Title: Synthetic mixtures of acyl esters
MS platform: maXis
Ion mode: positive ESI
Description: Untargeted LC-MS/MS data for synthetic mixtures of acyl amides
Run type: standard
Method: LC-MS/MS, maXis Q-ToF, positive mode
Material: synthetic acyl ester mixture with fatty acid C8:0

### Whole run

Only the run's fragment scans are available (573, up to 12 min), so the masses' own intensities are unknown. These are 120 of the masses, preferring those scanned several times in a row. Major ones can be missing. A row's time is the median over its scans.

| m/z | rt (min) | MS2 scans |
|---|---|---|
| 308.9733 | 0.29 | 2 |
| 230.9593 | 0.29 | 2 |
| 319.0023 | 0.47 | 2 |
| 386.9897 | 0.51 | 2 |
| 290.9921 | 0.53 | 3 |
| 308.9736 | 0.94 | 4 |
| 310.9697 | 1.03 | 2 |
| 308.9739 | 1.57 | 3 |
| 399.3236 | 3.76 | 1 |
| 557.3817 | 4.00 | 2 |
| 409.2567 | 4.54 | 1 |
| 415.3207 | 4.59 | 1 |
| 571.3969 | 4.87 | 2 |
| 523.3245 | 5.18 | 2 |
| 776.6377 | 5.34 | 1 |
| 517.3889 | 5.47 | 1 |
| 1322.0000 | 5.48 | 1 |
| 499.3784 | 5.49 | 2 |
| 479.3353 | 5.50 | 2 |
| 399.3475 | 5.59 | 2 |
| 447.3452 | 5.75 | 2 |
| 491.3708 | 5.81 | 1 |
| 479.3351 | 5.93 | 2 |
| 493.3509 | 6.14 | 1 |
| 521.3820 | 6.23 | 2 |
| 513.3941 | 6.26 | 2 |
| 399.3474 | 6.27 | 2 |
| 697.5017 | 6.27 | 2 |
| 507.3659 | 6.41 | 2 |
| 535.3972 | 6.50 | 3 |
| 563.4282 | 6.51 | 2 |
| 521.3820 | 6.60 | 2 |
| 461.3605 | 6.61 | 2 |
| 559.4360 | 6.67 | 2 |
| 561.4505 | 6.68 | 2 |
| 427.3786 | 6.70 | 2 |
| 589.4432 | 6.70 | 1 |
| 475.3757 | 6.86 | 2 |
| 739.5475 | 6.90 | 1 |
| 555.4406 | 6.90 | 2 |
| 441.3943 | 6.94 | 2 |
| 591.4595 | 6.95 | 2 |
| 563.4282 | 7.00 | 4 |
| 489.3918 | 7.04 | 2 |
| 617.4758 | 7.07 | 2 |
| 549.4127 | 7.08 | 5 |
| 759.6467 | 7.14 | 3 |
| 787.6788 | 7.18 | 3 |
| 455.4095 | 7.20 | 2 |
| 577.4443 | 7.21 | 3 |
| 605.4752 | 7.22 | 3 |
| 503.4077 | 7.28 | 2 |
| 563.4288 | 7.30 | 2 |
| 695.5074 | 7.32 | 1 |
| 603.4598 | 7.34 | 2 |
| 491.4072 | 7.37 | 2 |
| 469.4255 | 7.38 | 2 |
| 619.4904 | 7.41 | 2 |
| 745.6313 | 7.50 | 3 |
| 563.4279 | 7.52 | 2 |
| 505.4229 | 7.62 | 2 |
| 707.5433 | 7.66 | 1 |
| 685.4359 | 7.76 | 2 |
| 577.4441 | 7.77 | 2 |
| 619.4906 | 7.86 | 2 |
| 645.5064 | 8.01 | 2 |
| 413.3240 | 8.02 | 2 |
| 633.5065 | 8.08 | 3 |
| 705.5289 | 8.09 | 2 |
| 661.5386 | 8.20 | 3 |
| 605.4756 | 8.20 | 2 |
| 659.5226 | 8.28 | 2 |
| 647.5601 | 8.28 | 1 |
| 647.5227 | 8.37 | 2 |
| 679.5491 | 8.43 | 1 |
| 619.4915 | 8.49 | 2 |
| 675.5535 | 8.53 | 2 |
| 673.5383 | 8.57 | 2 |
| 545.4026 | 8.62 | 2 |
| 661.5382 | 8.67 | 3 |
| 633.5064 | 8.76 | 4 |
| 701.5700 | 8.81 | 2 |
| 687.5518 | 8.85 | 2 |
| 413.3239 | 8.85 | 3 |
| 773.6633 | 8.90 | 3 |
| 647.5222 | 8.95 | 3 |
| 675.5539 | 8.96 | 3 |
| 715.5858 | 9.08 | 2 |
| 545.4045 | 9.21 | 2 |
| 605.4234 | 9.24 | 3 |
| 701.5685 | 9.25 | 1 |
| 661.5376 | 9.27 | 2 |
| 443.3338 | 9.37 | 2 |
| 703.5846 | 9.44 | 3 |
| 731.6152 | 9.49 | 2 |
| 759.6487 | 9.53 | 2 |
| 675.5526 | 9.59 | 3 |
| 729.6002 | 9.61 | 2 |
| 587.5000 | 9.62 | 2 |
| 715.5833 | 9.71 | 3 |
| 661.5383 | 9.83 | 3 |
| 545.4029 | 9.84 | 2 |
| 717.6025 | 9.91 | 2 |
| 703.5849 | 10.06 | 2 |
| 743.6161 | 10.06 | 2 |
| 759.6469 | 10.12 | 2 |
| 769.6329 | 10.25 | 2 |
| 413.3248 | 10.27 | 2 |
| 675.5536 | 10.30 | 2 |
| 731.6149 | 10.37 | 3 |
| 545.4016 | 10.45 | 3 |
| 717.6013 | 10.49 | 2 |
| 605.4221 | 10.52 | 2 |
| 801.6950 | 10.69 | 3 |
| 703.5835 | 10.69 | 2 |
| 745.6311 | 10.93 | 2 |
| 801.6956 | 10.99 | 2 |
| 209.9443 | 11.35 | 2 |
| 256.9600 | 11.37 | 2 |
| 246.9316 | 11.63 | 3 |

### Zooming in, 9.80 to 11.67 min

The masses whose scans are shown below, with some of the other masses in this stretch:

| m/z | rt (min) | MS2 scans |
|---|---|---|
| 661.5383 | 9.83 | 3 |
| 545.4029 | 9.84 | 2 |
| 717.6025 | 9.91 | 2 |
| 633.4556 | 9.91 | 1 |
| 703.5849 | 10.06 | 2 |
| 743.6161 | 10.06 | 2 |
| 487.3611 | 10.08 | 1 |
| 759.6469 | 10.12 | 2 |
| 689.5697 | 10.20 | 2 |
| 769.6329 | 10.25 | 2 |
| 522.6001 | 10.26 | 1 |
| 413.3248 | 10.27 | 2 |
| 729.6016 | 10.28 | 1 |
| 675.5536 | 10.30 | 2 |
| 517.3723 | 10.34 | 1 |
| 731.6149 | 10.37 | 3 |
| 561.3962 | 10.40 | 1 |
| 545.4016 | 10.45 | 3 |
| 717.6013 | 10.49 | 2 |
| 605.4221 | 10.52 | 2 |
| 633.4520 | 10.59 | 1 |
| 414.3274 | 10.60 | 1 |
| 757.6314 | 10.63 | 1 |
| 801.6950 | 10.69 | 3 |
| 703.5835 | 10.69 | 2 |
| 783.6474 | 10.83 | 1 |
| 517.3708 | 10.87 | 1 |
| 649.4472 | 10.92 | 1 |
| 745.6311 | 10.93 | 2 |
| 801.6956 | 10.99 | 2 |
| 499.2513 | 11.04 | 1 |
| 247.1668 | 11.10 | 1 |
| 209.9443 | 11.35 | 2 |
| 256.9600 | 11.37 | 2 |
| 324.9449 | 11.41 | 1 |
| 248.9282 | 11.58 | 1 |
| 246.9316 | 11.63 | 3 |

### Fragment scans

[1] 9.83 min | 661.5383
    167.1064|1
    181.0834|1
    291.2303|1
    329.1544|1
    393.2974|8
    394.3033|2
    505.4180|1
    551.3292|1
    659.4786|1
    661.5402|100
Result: Ion formula probably C39H74NaO6+. (p = 0.66).
Peaks: m/z 661.5402 C39H74NaO6+ (precursor); m/z 393.2974 C22H42NaO4+; m/z 291.2303 C17H32NaO2+; m/z 181.0834 C8H14NaO3+; m/z 167.1064 C10H15O2+

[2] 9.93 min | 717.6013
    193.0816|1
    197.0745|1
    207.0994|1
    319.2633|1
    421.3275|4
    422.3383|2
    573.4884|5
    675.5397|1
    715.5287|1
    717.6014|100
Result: Ion formula probably C45H81O6+. This scan alone may not settle the call.

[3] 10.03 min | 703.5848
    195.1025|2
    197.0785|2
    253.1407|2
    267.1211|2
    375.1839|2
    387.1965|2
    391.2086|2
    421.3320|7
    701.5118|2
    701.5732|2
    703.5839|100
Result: Ion formula probably C42H80NaO6+. (p = 0.57).
Peaks: m/z 703.5839 C42H80NaO6+ (precursor); m/z 421.3320 C26H45O4+; m/z 267.1211 C12H20NaO5+; m/z 253.1407 C12H22NaO4+; m/z 197.0785 C8H14NaO4+; m/z 195.1025 C11H15O3+

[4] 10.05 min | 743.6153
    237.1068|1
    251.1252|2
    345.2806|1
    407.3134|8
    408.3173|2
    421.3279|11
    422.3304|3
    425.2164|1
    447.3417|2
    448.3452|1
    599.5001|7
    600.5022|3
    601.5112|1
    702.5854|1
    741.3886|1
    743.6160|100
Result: Ion formula probably C45H84NaO6+.
Peaks: m/z 743.6160 C45H84NaO6+ (precursor); m/z 599.5001 C37H68NaO4+; m/z 421.3279 C24H46NaO4+; m/z 407.3134 C23H44NaO4+; m/z 251.1252 C12H20NaO4+

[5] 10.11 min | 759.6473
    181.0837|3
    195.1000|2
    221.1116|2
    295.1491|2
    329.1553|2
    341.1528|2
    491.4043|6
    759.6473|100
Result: Ion formula probably C46H88NaO6+.

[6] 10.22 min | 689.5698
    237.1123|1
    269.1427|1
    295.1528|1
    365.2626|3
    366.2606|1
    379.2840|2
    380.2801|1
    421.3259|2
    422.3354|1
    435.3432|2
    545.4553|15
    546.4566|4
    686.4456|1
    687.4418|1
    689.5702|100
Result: Ion formula probably C41H78NaO6+.
Peaks: m/z 689.5702 C41H78NaO6+ (precursor); m/z 545.4553 C33H62NaO4+; m/z 435.3432 C25H48NaO4+; m/z 379.2840 C23H39O4+; m/z 237.1123 C13H17O4+

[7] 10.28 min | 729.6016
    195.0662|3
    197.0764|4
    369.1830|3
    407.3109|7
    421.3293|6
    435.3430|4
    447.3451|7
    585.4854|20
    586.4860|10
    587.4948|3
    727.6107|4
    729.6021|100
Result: Ion C44H82NaO6+, likely [M+Na]+ of C44H82O6; structure open. This scan alone may not settle the call. (p = 0.76).
Peaks: m/z 729.6021 C44H82NaO6+ (precursor); m/z 585.4854 C36H66NaO4+; m/z 435.3430 C25H48NaO4+; m/z 421.3293 C24H46NaO4+

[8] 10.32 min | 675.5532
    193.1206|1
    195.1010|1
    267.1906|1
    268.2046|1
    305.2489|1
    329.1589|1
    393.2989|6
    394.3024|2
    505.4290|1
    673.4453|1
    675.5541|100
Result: Ion formula probably C40H76NaO6+. This scan alone may not settle the call. (p = 0.82).
Peaks: m/z 675.5541 C40H76NaO6+ (precursor); m/z 393.2989 C24H41O4+; m/z 195.1010 C11H15O3+; m/z 193.1206 C10H18NaO2+

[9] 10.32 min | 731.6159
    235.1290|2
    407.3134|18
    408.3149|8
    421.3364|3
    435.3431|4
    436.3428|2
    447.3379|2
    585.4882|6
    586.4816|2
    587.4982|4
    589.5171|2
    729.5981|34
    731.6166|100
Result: Ion formula probably C44H84NaO6+. This scan alone may not settle the call.

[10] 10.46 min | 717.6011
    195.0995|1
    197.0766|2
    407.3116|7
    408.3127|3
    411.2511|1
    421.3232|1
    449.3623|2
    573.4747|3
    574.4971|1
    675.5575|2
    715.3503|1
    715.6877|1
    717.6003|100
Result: Composition C43H82NaO6+; not identified further. This scan alone may not settle the call.

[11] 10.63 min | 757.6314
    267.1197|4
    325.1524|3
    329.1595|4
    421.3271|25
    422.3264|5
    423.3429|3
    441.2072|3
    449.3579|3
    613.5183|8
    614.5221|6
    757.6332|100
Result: Ion formula probably C46H86NaO6+.
Peaks: m/z 757.6332 C46H86NaO6+ (precursor); m/z 613.5183 C38H70NaO4+; m/z 423.3429 C24H48NaO4+; m/z 421.3271 C24H46NaO4+; m/z 267.1197 C12H20NaO5+

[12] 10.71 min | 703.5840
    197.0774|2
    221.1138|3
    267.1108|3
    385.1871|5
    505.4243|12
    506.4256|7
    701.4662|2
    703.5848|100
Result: Ion formula probably C42H80NaO6+. This scan alone may not settle the call.

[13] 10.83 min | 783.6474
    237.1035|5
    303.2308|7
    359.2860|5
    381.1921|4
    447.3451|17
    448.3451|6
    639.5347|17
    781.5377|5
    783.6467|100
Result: Ion formula probably C48H88NaO6+. This scan alone may not settle the call.

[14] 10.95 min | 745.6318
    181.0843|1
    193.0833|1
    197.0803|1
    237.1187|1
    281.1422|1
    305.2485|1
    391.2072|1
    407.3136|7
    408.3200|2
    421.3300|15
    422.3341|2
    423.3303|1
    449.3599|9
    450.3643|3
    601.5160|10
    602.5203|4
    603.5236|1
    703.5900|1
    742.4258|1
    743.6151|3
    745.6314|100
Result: Ion formula probably C45H86NaO6+.
Peaks: m/z 745.6314 C45H86NaO6+ (precursor); m/z 601.5160 C37H70NaO4+; m/z 449.3599 C26H50NaO4+; m/z 407.3136 C23H44NaO4+; m/z 305.2485 C20H33O2+; m/z 197.0803 C10H13O4+; m/z 193.0833 C9H14NaO3+

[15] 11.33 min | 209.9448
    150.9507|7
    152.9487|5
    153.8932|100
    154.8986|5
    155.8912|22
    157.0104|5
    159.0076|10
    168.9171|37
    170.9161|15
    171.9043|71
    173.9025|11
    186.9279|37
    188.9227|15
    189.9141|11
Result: Reads as inorganic or metal-containing ion. (p = 0.80)

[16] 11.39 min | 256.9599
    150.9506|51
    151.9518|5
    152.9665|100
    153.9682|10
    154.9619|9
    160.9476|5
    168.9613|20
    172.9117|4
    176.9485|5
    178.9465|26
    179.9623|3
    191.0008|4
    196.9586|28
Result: Reads as inorganic or metal-containing ion. (p = 0.80)

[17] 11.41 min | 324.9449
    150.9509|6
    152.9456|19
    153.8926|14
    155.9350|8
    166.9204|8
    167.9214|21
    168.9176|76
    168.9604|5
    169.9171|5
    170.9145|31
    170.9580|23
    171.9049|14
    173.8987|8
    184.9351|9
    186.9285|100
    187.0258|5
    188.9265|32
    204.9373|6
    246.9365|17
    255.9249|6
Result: Reads as inorganic or metal-containing ion. (p = 0.80)

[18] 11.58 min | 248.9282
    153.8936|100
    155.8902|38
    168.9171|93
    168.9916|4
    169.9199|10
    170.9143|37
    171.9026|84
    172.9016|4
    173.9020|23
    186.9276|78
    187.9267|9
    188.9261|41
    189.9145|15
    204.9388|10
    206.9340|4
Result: Reads as inorganic or metal-containing ion. (p = 0.80)

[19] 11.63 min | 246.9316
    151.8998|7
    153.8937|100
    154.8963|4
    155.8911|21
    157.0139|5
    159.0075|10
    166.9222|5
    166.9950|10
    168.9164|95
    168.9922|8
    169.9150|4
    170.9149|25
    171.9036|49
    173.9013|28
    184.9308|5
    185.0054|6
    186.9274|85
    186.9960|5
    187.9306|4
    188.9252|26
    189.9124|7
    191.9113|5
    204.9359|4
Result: Reads as inorganic or metal-containing ion. (p = 0.80)

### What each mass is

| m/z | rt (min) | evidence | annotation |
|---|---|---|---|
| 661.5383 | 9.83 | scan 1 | tentatively C39H74NaO6+ |
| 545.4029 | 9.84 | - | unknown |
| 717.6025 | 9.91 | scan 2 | tentatively C45H81O6+ |
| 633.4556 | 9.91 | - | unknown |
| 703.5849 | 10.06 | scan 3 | tentatively C42H80NaO6+ |
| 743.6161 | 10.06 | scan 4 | tentatively C45H84NaO6+ |
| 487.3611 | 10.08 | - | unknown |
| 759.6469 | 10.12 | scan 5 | tentatively C46H88NaO6+ |
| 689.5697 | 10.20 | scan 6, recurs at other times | tentatively C41H78NaO6+ (perhaps background, or a peak's tail) |
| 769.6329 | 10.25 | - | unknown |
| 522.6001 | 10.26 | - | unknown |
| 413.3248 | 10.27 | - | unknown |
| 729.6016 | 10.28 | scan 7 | probably C44H82O6 [M+Na]+ |
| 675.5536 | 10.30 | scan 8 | tentatively C40H76NaO6+ |
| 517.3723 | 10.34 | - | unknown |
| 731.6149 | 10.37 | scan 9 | tentatively C44H84NaO6+ |
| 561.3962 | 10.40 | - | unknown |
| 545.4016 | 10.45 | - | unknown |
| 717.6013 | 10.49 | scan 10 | probably C43H82NaO6+ |
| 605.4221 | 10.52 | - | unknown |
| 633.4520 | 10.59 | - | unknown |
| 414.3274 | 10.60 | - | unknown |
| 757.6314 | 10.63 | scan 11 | tentatively C46H86NaO6+ |
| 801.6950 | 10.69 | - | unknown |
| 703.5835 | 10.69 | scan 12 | tentatively C42H80NaO6+ |
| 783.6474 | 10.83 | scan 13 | tentatively C48H88NaO6+ |
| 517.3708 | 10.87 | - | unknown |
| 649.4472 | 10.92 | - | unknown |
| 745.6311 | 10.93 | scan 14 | tentatively C45H86NaO6+ |
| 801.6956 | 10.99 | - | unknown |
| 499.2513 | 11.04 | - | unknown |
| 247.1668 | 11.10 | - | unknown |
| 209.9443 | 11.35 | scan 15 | probably an inorganic or metal-containing ion |
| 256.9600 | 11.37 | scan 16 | probably an inorganic or metal-containing ion |
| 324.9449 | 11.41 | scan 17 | probably an inorganic or metal-containing ion |
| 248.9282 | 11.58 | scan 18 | probably an inorganic or metal-containing ion |
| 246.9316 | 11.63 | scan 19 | probably an inorganic or metal-containing ion |